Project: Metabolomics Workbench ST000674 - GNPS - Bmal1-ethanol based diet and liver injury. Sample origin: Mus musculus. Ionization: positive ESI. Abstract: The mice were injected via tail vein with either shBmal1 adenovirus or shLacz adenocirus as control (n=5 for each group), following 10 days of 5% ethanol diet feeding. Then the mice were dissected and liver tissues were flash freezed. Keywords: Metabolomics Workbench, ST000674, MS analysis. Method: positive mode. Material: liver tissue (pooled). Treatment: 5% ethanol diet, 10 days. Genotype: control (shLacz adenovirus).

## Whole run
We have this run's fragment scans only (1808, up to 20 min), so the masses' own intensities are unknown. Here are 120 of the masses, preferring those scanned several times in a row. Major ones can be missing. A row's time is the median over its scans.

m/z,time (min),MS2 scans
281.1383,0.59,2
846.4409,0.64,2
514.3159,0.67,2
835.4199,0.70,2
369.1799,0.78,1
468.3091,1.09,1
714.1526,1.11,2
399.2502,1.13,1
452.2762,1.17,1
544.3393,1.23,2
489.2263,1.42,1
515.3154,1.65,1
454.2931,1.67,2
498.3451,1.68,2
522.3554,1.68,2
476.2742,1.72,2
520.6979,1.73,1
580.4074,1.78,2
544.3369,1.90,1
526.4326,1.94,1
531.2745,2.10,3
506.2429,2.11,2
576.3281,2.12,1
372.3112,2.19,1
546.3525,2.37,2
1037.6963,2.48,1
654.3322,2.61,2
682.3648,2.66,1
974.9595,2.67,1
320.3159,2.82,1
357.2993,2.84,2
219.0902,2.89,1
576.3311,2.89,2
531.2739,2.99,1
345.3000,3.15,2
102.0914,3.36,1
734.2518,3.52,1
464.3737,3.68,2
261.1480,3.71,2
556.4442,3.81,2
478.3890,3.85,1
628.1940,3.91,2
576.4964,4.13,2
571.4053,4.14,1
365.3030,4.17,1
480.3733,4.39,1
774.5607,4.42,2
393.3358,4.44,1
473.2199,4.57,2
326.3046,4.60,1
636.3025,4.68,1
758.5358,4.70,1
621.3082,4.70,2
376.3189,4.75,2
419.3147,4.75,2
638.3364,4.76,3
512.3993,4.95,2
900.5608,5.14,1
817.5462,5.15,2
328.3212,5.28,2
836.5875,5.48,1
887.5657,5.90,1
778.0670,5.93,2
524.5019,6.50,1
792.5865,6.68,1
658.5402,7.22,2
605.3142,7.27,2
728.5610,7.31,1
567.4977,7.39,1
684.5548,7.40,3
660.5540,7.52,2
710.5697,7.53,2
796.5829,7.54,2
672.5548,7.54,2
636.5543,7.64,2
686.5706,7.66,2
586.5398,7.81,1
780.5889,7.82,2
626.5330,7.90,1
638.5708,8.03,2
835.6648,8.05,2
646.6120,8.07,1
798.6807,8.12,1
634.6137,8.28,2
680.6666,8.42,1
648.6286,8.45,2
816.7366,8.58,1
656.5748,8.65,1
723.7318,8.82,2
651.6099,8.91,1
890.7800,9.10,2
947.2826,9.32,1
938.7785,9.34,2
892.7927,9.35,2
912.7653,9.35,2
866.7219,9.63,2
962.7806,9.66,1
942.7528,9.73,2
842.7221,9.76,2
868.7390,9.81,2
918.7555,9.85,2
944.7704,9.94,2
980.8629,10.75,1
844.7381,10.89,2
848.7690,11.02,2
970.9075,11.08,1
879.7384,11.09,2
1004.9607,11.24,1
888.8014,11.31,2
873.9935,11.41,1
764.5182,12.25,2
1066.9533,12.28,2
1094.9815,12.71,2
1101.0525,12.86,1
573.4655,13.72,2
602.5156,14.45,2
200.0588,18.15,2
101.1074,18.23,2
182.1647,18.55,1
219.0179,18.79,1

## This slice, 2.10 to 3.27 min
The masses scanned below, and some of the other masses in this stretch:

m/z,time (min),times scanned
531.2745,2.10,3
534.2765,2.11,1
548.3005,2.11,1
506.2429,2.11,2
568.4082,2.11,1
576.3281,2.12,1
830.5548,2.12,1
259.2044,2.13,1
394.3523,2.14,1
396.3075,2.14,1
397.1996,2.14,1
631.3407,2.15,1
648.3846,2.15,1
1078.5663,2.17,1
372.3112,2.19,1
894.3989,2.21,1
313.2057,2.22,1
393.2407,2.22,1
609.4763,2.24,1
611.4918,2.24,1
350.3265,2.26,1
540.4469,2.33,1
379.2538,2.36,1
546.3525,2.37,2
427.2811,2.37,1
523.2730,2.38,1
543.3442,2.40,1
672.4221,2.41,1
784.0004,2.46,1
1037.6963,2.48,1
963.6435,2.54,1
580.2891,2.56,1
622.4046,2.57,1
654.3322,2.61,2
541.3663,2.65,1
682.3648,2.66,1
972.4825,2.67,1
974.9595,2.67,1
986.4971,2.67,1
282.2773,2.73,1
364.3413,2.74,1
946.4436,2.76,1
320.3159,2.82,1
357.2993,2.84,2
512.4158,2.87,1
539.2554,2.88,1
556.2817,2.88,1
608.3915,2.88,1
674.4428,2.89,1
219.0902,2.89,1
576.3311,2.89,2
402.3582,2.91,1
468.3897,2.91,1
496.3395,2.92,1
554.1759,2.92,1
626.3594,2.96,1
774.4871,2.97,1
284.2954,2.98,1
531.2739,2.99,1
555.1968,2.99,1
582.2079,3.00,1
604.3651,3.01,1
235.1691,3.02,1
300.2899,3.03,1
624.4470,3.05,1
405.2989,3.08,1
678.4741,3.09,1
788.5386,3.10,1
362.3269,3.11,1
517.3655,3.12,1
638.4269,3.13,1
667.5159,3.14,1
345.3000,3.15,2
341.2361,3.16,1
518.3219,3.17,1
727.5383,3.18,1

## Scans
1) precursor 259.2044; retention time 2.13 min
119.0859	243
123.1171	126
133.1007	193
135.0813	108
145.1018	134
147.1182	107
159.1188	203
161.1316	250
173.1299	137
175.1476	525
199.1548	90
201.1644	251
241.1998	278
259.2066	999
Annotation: By mass alone: 145.1018 C11H13+, 123.1171 C9H15+, 119.0859 C9H11+. No confident formula. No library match.

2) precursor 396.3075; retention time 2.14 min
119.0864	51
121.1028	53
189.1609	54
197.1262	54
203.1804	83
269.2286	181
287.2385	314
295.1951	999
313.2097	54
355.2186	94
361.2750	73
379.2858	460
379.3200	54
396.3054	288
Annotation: Ion formula C23H42NO4+; adduct and structure open.

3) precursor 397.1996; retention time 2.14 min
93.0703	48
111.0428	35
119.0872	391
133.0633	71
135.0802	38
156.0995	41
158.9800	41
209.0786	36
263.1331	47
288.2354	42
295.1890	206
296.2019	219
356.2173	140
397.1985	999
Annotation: By mass alone: 93.0703 C7H9+. No confident formula. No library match.

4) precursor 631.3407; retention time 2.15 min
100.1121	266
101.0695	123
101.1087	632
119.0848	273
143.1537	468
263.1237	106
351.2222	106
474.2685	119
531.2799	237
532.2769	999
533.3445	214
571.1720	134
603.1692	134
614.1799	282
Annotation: By mass alone: 143.1537 C8H19N2+, 100.1121 C6H14N+. No confident formula. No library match.

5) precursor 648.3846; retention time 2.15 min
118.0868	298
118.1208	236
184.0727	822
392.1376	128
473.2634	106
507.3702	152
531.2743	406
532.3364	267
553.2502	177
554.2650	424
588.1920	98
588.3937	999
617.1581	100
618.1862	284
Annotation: Losses from the precursor: C2H8NO4P to 507.3702. By mass alone: 118.0868 C5H12NO2+. No confident formula. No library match.

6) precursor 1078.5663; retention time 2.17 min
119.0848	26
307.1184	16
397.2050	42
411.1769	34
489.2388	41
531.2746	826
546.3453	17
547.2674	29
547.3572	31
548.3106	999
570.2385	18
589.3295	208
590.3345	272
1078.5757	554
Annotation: Best ion formula, uncertain: C66H80NO12+. Another ion of the same compound would help confirm this. Some main peaks are unassigned, so the spectrum may be mixed.

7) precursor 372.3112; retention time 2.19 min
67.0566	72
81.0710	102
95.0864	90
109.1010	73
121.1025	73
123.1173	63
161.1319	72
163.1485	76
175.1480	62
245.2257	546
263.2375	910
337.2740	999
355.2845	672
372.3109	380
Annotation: Ion formula C21H42NO4+; adduct and structure open. Confidence 1.00.
Peaks:
- 372.3109 = precursor
- 355.2845 = C21H39O4+ (NH3 lost)
- 337.2740 = C21H37O3+ (H2O + NH3 lost)
- 263.2375 = C18H31O+
- 245.2257 = C18H29+
- 175.1480 = C13H19+
- 163.1485 = C12H19+
- 161.1319 = C12H17+
- 123.1173 = C9H15+
- 121.1025 = C9H13+
- 109.1010 = C8H13+
- 95.0864 = C7H11+
- 81.0710 = C6H9+

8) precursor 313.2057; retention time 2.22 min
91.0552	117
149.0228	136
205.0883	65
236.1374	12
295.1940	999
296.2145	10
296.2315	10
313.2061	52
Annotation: By mass alone: 91.0552 C7H7+. Candidate ion formulas, none certain: C15H29N4OS+, score 0.10. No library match.

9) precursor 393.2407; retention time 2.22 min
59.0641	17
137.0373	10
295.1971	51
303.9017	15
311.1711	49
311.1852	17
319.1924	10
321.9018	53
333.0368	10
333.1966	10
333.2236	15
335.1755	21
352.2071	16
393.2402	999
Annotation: Ion formula C21H38KO4+; adduct and structure open. Another ion of the same compound would help confirm this.

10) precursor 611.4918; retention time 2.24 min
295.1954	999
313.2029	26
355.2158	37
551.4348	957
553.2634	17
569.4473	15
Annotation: Candidate ion formulas, none certain: C42H63N2O+, score 0.09. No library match.

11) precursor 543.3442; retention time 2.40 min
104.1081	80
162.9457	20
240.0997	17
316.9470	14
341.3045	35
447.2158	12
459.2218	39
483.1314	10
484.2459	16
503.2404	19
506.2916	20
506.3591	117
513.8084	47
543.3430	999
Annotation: By mass alone: 104.1081 C5H14NO+. Often a marker: 104.1081 (choline); isomers are possible. No confident formula. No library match.

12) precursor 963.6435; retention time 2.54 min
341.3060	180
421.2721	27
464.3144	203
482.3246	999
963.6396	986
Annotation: Ion formula C46H97N2O14P2+; adduct and structure open. Confidence 0.95.
Peaks:
- 963.6396 = precursor
- 341.3060 = C21H41O3+

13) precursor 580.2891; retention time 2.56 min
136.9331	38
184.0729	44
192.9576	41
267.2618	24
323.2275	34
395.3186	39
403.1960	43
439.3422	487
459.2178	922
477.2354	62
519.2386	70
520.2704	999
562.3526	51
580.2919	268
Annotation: Losses from the precursor: C2H4O2 to 520.2704. Candidate ion formulas, none certain: C28H47NNaO8S+, score 0.18. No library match.

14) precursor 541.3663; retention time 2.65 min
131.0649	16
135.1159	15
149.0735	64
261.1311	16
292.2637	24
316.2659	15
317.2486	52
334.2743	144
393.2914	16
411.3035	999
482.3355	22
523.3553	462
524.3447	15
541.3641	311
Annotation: Ion C29H53N2O5S+, likely [M+H]+ of C29H52N2O5S; structure open. Confidence 0.93.
Peaks:
- 541.3641 = precursor
- 523.3553 = C29H51N2O4S+ (H2O lost)
- 334.2743 = C21H36NO2+
- 317.2486 = C21H33O2+
Ranked candidates for C29H52N2O5S [M+H]+:
- CCCCCC=CCC=CCCCCCCCC(=O)SCCNC(=O)CCNC(=O)C(O)C(C)(C)CO (in silico): 20%
- other: 80%

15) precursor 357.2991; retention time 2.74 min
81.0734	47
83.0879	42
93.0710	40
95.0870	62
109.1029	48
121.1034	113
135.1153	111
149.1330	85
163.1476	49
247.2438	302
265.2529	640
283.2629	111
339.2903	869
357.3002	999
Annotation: MG 18:1, C21H40O4, [M+H]+ (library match).
Peaks:
- 357.3002 = precursor
- 339.2903 = C21H39O3+ (H2O lost)
- 283.2629 = C18H35O2+ (C3H6O2 lost)
- 265.2529 = C18H33O+ (C3H8O3 lost)
- 247.2438 = C18H31+
- 163.1476 = C12H19+
- 149.1330 = C11H17+
- 93.0710 = C7H9+

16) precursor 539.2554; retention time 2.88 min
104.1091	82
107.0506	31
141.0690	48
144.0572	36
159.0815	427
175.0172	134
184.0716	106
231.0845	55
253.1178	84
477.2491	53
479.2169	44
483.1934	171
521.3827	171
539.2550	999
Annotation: Losses from the precursor: C4H8 to 483.1934. No confident formula. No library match.

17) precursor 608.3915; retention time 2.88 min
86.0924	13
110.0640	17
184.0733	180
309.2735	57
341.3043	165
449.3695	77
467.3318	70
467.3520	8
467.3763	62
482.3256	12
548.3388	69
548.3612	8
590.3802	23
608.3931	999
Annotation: Ion formula C30H59NO9P+; adduct and structure open. Confidence 0.91. Class: Glycerophospholipids.
Peaks:
- 608.3931 = precursor
- 590.3802 = C30H57NO8P+ (H2O lost)
- 548.3388 = C27H51NO8P+ (C3H8O lost)
- 482.3256 = C23H49NO7P+ (C7H10O2 lost)
- 467.3763 = C28H51O5+ (C2H8NO4P lost)
- 467.3520 = C24H52O6P+ (C6H7NO3 lost)
- 467.3318 = C27H48O4P+
- 341.3043 = C21H41O3+
- 184.0733 = C5H15NO4P+

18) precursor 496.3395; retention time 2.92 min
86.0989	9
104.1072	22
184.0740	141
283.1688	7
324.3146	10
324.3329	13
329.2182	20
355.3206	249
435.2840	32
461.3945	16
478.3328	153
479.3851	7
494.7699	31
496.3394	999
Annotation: Ion formula C24H51NO7P+; adduct and structure open. Confidence 1.00.
Peaks:
- 496.3394 = precursor
- 478.3328 = C24H49NO6P+ (H2O lost)
- 355.3206 = C22H43O3+ (C2H8NO4P lost)
- 184.0740 = C5H15NO4P+
- 104.1072 = C5H14NO+

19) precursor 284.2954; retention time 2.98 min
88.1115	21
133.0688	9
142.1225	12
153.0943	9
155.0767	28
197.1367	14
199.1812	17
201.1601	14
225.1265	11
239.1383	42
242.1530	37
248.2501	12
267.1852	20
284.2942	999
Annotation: Best ion formula, uncertain: C18H38NO+. This scan alone may not settle the call.

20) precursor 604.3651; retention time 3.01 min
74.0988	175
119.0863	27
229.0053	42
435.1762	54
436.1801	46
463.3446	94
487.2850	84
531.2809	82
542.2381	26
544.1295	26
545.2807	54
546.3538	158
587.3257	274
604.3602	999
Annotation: By mass alone: 119.0863 C9H11+. No confident formula. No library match.

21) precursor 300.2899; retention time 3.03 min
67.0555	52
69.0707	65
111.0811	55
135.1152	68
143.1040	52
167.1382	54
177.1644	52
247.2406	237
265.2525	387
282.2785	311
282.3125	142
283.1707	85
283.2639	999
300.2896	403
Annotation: Ion formula C18H38NO2+; adduct and structure open. Confidence 0.98.
Peaks:
- 300.2896 = precursor
- 283.2639 = C18H35O2+ (NH3 lost)
- 282.2785 = C18H36NO+ (H2O lost)
- 265.2525 = C18H33O+ (H2O + NH3 lost)
- 111.0811 = C7H11O+
- 69.0707 = C5H9+
- 67.0555 = C5H7+

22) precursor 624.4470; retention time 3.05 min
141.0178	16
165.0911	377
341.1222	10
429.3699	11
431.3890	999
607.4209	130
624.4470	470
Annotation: Ion C35H62NO8+, likely [M+NH4]+ of C35H58O8; structure open. Confidence 1.00. Class: Prenol lipids.
Peaks:
- 624.4470 = precursor
- 607.4209 = C35H59O8+ (NH3 lost)
- 431.3890 = C29H51O2+ (C6H11NO6 lost)
- 165.0911 = C10H13O2+
Ranked candidates for C35H58O8 [M+NH4]+:
- Cc1c(C)c2c(c(C)c1OC1OC(C(=O)O)C(O)C(O)C1O)CCC(C)(CCCC(C)CCCC(C)CCCC(C)C)O2 (in silico): 23%
- other: 77%

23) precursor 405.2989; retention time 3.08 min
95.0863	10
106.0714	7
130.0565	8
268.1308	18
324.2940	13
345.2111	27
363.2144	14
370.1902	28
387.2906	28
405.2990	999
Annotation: Best ion formula, uncertain: C25H41O4+.

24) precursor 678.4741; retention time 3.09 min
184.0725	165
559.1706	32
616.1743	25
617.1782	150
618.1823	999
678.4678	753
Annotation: Best ion formula, uncertain: C35H69NO9P+. Some main peaks are unassigned, so the spectrum may be mixed.

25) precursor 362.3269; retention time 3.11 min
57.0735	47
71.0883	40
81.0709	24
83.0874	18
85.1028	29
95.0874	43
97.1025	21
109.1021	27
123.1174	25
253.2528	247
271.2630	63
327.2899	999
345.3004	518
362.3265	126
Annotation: Probably MG 17:0, C20H40O4, as [M+NH4]+. Confidence 0.83.
Peaks:
- 362.3265 = precursor
- 345.3004 = C20H41O4+ (NH3 lost)
- 327.2899 = C20H39O3+ (H2O + NH3 lost)
- 271.2630 = C17H35O2+ (C3H9NO2 lost)
- 253.2528 = C17H33O+

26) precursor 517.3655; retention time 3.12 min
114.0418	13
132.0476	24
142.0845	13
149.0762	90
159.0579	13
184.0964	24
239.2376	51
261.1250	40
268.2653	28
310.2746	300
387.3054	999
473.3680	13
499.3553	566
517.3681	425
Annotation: Ion C27H53N2O5S+, likely [M+H]+ of C27H52N2O5S; structure open. Confidence 0.95.
Peaks:
- 517.3681 = precursor
- 499.3553 = C27H51N2O4S+ (H2O lost)
- 387.3054 = C21H43N2O2S+ (C6H10O3 lost)
- 310.2746 = C19H36NO2+
- 239.2376 = C16H31O+
Ranked candidates for C27H52N2O5S [M+H]+:
- CCCCCCCCCCCCCCCC(=O)SCCNC(=O)CCNC(=O)C(O)C(C)(C)CO (in silico): 17%
- other: 83%

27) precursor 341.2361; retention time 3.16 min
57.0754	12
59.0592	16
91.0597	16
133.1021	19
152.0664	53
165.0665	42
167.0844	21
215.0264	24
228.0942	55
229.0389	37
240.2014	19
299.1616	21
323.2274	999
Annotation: Likely calcium adduct ion: CaC18H37O3+. Confidence 0.53.

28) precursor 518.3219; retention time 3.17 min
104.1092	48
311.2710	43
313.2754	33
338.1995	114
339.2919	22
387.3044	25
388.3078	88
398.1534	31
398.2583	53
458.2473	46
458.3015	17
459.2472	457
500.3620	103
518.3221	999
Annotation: Ion C24H50NNaO7P+, likely [M+Na]+ of C24H50NO7P; structure open. Confidence 0.98.
Peaks:
- 518.3221 = precursor
- 459.2472 = C21H41NaO7P+ (C3H9N lost)
- 387.3044 = C22H44O3P+ (C2H6NNaO4 lost)
- 339.2919 = C21H39O3+
- 313.2754 = C19H37O3+

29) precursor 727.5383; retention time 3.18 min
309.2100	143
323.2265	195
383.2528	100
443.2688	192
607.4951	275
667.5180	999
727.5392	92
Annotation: Losses from the precursor: C2H4O2 to 667.5180. Candidate ion formulas, none certain: C40H76N2O7P+, score 0.23. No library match.

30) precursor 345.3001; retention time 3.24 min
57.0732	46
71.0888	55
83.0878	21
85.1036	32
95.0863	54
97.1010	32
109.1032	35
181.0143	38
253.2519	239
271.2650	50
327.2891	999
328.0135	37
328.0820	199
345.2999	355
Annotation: Appears at about the same time as scan 25, and the two masses fit one molecule, C20H40O4, as [M+NH4]+ there and [M+H]+ here. So this ion is probably C20H41O4+.
Peaks:
- 345.2999 = precursor
- 327.2891 = C20H39O3+ (H2O lost)
- 271.2650 = C17H35O2+ (C3H6O2 lost)
- 253.2519 = C17H33O+ (C3H8O3 lost)
- 95.0863 = C7H11+

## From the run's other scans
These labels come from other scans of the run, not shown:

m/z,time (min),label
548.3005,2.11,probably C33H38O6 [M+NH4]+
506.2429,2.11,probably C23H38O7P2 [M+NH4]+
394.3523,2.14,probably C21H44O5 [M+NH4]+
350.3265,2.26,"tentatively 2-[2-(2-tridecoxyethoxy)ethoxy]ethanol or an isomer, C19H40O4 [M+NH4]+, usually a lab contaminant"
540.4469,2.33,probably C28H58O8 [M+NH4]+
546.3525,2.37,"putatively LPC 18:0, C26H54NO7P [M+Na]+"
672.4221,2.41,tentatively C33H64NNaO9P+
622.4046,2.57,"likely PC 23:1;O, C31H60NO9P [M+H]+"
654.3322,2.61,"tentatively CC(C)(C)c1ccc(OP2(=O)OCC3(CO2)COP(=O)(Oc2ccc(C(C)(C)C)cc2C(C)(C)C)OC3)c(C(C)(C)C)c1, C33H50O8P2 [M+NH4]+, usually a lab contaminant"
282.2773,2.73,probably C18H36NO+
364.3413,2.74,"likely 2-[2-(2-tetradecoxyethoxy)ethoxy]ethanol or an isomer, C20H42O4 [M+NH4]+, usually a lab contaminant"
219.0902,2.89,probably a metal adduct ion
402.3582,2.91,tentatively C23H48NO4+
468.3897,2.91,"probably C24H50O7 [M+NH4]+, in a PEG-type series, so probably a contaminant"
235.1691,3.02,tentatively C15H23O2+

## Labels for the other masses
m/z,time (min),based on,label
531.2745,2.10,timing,probably [M+H]+ of the molecule that gives 548.3005 (C33H38O6)
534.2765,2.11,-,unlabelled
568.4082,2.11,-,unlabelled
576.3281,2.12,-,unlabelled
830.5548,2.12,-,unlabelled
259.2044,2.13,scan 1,unlabelled
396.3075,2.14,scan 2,probably C23H42NO4+
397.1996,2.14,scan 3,unlabelled
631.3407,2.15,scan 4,unlabelled
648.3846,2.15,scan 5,unlabelled
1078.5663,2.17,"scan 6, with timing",probably [2M+NH4]+ of the molecule that gives 548.3005 (C33H38O6)
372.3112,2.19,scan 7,C21H42NO4+
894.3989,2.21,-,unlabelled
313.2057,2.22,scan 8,unlabelled
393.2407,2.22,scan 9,probably C21H38KO4+
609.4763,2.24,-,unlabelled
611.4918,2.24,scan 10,unlabelled
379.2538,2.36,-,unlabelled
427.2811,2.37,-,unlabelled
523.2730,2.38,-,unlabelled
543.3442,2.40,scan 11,unlabelled
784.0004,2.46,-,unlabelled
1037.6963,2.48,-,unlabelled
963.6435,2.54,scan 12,C46H97N2O14P2+
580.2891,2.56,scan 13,unlabelled
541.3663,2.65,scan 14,probably C29H52N2O5S [M+H]+
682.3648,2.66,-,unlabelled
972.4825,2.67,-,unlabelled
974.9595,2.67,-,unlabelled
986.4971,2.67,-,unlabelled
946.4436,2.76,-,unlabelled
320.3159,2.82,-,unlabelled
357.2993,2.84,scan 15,"putatively MG 18:1, C21H40O4 [M+H]+"
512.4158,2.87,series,"probably a PEG-type polymer or detergent, in a series with steps of C2H4O"
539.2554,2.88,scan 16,unlabelled
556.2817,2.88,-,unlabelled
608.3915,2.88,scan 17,C30H59NO9P+
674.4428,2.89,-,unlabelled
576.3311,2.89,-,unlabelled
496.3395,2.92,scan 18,C24H51NO7P+
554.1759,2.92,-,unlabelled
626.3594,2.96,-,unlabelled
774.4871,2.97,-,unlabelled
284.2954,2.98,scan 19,tentatively C18H38NO+
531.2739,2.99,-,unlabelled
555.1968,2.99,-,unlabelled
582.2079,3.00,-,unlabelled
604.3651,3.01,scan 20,unlabelled
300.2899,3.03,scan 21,C18H38NO2+
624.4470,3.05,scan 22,probably C35H58O8 [M+NH4]+
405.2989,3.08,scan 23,tentatively C25H41O4+
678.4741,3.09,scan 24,tentatively C35H69NO9P+ (the spectrum may be mixed)
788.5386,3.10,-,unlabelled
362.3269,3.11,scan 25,"likely MG 17:0, C20H40O4 [M+NH4]+"
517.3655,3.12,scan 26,probably C27H52N2O5S [M+H]+
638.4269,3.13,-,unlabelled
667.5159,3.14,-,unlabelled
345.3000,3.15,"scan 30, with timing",probably [M+H]+ of the molecule that gives 362.3269 (likely MG 17:0)
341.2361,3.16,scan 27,probably a calcium adduct ion
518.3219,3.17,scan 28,probably C24H50NO7P [M+Na]+
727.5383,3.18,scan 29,unlabelled

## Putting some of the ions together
- At 2.11 min, 3 masses probably come from one molecule, C33H38O6: 548.3005 [M+NH4]+, 531.2745 [M+H]+ and 1078.5663 [2M+NH4]+.
- At 3.11 min, 2 masses probably come from one molecule, likely MG 17:0 (C20H40O4): 362.3269 [M+NH4]+ and 345.3000 [M+H]+.